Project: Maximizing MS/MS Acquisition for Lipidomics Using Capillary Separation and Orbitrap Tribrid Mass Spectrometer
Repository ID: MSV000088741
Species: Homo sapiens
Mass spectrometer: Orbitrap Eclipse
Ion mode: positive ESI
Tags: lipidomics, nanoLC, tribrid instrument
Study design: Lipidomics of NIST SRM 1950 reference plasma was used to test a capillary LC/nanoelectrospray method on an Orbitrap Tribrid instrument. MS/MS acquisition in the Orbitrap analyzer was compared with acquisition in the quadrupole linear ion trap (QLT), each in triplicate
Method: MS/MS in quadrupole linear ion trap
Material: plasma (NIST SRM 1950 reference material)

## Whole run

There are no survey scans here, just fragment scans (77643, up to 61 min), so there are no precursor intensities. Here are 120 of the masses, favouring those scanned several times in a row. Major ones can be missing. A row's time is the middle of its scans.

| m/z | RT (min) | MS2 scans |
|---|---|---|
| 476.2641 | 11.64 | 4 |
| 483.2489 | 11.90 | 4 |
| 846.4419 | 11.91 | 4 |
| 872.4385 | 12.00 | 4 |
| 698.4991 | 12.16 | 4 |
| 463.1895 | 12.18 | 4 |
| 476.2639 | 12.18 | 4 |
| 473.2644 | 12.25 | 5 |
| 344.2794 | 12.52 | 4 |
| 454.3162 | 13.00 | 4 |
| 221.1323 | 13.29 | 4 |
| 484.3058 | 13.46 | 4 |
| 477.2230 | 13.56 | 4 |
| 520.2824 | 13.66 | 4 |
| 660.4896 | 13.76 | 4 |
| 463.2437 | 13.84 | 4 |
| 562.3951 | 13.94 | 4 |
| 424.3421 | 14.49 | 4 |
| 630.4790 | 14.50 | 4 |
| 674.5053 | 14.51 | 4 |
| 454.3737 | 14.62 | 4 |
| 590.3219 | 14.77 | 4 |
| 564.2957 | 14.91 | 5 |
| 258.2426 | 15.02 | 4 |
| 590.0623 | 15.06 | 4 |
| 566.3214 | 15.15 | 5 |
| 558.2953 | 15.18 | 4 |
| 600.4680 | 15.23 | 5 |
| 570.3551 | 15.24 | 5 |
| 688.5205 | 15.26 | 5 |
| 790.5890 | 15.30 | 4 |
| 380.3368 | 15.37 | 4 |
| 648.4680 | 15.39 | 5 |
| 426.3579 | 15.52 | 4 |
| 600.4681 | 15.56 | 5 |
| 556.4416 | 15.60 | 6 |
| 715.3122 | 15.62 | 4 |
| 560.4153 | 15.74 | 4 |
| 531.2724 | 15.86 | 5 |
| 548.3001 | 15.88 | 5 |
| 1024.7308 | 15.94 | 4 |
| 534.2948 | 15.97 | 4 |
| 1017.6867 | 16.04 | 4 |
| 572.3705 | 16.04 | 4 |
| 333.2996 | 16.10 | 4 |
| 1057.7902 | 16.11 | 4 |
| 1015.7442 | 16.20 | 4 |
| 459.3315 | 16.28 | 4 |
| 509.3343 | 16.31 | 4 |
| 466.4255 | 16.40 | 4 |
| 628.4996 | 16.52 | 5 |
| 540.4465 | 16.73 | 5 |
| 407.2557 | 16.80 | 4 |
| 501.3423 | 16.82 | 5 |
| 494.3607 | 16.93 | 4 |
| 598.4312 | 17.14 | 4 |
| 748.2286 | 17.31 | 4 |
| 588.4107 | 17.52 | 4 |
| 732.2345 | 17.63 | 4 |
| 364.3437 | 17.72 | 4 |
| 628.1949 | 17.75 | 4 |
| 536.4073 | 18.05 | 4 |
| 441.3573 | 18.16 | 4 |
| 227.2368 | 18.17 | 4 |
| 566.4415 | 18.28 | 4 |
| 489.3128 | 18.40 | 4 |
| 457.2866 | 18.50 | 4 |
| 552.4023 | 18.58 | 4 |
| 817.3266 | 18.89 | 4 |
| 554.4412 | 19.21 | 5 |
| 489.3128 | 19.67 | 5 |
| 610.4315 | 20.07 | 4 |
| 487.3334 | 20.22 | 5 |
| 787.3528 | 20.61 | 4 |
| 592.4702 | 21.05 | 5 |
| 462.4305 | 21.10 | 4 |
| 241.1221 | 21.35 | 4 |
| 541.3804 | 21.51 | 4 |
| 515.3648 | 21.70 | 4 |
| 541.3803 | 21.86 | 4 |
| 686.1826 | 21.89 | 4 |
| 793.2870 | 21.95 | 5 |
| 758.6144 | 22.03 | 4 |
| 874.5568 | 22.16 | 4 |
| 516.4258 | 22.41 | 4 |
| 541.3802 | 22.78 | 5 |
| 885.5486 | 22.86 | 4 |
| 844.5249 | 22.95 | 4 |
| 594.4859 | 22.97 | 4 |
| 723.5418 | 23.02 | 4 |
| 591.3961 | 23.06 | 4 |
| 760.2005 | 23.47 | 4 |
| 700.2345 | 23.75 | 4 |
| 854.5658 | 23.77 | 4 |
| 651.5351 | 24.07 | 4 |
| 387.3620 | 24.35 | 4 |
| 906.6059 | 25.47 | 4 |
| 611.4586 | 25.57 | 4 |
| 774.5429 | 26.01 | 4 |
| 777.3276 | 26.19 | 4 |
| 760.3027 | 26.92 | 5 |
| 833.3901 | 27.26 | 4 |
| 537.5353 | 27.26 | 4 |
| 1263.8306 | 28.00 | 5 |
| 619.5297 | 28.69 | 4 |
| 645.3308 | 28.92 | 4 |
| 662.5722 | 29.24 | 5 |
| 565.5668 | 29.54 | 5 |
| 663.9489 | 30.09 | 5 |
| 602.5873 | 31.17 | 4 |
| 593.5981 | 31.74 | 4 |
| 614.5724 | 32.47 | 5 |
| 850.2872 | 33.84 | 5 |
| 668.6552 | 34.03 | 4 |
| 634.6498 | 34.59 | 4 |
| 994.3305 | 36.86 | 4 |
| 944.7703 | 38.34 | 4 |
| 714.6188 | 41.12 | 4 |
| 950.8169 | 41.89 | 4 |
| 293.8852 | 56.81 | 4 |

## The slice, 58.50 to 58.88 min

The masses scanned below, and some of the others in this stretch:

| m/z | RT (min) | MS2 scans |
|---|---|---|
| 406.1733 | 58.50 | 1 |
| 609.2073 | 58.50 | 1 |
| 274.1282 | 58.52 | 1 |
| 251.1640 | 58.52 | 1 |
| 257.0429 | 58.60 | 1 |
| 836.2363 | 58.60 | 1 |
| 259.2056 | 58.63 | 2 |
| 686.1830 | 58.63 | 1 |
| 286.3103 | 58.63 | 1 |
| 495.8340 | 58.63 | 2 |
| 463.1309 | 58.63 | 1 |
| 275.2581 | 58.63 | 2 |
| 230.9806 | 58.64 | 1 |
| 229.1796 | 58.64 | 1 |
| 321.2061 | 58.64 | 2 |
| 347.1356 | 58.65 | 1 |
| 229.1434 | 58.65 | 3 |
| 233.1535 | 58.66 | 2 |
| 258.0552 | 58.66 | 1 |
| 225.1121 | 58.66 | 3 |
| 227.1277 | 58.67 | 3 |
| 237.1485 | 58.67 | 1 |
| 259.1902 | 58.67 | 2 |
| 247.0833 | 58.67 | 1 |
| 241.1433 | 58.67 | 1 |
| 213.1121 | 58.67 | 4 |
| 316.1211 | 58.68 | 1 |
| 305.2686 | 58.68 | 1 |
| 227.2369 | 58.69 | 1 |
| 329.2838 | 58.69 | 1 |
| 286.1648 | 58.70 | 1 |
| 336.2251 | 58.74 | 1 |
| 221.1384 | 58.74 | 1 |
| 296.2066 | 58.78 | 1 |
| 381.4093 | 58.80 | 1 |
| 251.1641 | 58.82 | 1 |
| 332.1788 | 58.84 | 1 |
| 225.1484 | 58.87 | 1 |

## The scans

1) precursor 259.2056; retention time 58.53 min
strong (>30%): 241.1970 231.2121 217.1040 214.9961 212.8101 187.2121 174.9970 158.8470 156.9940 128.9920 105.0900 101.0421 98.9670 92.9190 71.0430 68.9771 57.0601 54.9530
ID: Tentative composition C18H27O+. Some main peaks are unassigned, so the spectrum may be mixed.

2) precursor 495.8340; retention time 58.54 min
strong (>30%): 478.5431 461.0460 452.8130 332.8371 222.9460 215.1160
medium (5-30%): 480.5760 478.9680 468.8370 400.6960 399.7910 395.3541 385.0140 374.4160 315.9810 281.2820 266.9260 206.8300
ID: Likely inorganic or metal-containing ion.

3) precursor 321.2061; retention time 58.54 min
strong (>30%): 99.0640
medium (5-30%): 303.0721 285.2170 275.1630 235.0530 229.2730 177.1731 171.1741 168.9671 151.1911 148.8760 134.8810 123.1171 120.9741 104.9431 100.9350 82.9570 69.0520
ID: Tentative composition C19H29O4+.

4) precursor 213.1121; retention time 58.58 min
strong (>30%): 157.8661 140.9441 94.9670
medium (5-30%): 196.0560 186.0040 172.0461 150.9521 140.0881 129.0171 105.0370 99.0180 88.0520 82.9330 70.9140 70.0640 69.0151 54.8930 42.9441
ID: Not annotated.

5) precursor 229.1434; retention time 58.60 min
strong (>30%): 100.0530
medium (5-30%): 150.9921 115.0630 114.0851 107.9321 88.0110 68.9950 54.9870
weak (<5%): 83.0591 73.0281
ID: Tentative composition C12H21O4+. This ion alone may not settle the call.

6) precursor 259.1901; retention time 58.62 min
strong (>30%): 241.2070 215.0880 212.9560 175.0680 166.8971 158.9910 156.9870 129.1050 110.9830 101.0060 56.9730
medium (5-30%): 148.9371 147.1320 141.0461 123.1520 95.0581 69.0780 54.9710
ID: Not annotated.

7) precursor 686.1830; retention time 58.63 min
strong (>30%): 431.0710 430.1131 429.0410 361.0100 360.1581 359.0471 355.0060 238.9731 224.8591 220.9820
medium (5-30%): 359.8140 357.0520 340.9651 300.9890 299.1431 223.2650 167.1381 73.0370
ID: Tentative formulas, best first: C27H38NNaO16P+, score 0.13.

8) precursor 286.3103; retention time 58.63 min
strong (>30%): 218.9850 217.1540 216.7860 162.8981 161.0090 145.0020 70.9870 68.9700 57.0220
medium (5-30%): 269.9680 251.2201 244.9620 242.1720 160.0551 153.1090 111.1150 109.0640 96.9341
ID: Tentative composition C18H40NO+. Some main peaks are unassigned, so the spectrum may be mixed.

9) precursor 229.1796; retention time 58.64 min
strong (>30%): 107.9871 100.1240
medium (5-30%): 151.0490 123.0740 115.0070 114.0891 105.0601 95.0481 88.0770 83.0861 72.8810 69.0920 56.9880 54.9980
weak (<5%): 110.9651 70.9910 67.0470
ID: Tentative composition C13H25O3+.

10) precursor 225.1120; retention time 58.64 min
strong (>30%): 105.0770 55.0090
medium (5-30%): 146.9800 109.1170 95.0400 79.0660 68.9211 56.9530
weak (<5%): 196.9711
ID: The ion is C12H17O4+. A better scan would help confirm this.

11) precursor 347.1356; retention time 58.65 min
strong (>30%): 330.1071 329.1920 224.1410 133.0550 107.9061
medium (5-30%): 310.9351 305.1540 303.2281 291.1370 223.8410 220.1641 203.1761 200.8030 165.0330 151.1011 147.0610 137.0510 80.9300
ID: Mass differences fit NH3 to 330.1071.

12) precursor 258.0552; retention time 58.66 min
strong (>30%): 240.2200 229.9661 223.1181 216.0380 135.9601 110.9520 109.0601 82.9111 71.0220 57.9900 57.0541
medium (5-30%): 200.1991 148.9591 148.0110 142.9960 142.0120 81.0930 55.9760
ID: Tentative composition C12H13NNaO2S+. This ion alone may not settle the call. Some main peaks are unassigned, so the spectrum may be mixed.

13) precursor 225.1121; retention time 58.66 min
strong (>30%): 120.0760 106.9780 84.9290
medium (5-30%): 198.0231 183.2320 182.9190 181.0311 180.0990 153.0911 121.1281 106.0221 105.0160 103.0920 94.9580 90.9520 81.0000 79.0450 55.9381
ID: The ion is C12H17O4+. A better scan would help confirm this. Some main peaks are unassigned, so the spectrum may be mixed.

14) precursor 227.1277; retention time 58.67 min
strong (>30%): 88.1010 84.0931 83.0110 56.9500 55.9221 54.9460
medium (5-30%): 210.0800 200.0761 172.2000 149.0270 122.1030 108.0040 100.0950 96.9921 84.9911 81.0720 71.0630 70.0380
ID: Tentative composition C12H19O4+. Some main peaks are unassigned, so the spectrum may be mixed.

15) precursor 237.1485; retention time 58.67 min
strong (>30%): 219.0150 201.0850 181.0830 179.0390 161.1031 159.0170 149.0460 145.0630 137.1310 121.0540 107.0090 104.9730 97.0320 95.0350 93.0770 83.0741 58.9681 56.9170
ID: No annotation.

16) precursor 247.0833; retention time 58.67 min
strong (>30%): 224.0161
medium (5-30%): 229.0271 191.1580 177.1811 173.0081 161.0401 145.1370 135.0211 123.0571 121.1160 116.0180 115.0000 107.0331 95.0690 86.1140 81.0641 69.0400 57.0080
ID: No confident match or formula.

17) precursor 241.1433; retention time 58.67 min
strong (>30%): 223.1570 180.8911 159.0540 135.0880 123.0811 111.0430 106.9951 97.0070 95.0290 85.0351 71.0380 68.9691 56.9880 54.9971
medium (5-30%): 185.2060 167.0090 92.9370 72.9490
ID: No confident match or formula.

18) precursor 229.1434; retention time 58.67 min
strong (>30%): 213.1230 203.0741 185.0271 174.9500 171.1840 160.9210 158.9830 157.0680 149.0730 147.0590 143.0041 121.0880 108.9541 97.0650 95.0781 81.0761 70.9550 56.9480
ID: Tentative composition C12H21O4+. This ion alone may not settle the call. Some main peaks are unassigned, so the spectrum may be mixed.

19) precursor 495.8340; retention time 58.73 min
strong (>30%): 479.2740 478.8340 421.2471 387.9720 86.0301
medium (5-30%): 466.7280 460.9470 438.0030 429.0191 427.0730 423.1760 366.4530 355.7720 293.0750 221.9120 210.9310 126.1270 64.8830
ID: Not annotated.

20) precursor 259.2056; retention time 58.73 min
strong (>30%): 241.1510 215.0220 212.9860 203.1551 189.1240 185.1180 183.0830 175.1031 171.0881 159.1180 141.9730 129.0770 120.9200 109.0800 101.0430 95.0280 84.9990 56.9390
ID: Tentative composition C18H27O+. Some main peaks are unassigned, so the spectrum may be mixed.

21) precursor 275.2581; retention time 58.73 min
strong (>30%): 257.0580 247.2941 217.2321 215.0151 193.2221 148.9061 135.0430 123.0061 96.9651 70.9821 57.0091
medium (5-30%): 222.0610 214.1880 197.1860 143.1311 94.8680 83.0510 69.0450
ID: No annotation.

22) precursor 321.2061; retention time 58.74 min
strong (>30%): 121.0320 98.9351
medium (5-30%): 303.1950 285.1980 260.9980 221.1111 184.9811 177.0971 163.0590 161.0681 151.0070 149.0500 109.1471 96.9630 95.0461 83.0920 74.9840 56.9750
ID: Tentative composition C19H29O4+. Some main peaks are unassigned, so the spectrum may be mixed.

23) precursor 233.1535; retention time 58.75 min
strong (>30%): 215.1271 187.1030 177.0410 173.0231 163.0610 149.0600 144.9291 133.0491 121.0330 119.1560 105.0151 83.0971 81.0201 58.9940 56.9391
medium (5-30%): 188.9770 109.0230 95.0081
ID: Tentative composition C15H21O2+. Some main peaks are unassigned, so the spectrum may be mixed.

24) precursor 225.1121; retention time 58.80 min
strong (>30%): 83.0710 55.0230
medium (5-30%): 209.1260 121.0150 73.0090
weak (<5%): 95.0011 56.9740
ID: The ion is C12H17O4+. A better scan would help confirm this. Some main peaks are unassigned, so the spectrum may be mixed.

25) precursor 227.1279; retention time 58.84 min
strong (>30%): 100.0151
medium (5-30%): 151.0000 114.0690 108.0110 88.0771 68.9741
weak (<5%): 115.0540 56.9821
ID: Tentative composition C12H19O4+.
Fragment ions: 115.0540 = C9H7+

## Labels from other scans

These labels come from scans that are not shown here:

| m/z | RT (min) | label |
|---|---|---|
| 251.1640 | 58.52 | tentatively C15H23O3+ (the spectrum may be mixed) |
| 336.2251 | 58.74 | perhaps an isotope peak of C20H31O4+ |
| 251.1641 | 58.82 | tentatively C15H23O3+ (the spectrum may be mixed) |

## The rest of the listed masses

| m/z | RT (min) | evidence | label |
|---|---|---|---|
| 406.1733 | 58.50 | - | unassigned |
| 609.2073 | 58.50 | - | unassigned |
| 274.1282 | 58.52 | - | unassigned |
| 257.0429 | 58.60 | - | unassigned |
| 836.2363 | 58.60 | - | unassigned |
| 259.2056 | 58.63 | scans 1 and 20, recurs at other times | tentatively C18H27O+ (the spectrum may be mixed) (perhaps background, or a peak's tail) |
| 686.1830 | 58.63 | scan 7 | unassigned |
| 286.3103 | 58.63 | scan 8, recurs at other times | tentatively C18H40NO+ (the spectrum may be mixed) (perhaps background, or a peak's tail) |
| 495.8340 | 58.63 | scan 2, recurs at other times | probably an inorganic or metal-containing ion (perhaps background, or a peak's tail) |
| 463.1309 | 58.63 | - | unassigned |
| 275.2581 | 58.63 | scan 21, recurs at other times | unassigned (perhaps background, or a peak's tail) |
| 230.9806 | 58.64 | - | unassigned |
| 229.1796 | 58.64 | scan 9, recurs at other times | tentatively C13H25O3+ (perhaps background, or a peak's tail) |
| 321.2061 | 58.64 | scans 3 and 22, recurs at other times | tentatively C19H29O4+ (perhaps background, or a peak's tail) |
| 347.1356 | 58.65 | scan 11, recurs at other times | unassigned (perhaps background, or a peak's tail) |
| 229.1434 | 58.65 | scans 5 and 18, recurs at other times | tentatively C12H21O4+ (perhaps background, or a peak's tail) |
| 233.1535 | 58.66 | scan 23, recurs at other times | tentatively C15H21O2+ (the spectrum may be mixed) (perhaps background, or a peak's tail) |
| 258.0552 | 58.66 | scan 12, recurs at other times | tentatively C12H13NNaO2S+ (the spectrum may be mixed) (perhaps background, or a peak's tail) |
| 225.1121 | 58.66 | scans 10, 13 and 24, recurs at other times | probably C12H17O4+ (perhaps background, or a peak's tail) |
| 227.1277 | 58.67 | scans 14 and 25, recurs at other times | tentatively C12H19O4+ (the spectrum may be mixed) (perhaps background, or a peak's tail) |
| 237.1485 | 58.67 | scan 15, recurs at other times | unassigned (perhaps background, or a peak's tail) |
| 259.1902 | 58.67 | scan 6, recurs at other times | unassigned (perhaps background, or a peak's tail) |
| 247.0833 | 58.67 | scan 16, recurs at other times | unassigned (perhaps background, or a peak's tail) |
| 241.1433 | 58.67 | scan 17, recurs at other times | unassigned (perhaps background, or a peak's tail) |
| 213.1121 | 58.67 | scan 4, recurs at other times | unassigned (perhaps background, or a peak's tail) |
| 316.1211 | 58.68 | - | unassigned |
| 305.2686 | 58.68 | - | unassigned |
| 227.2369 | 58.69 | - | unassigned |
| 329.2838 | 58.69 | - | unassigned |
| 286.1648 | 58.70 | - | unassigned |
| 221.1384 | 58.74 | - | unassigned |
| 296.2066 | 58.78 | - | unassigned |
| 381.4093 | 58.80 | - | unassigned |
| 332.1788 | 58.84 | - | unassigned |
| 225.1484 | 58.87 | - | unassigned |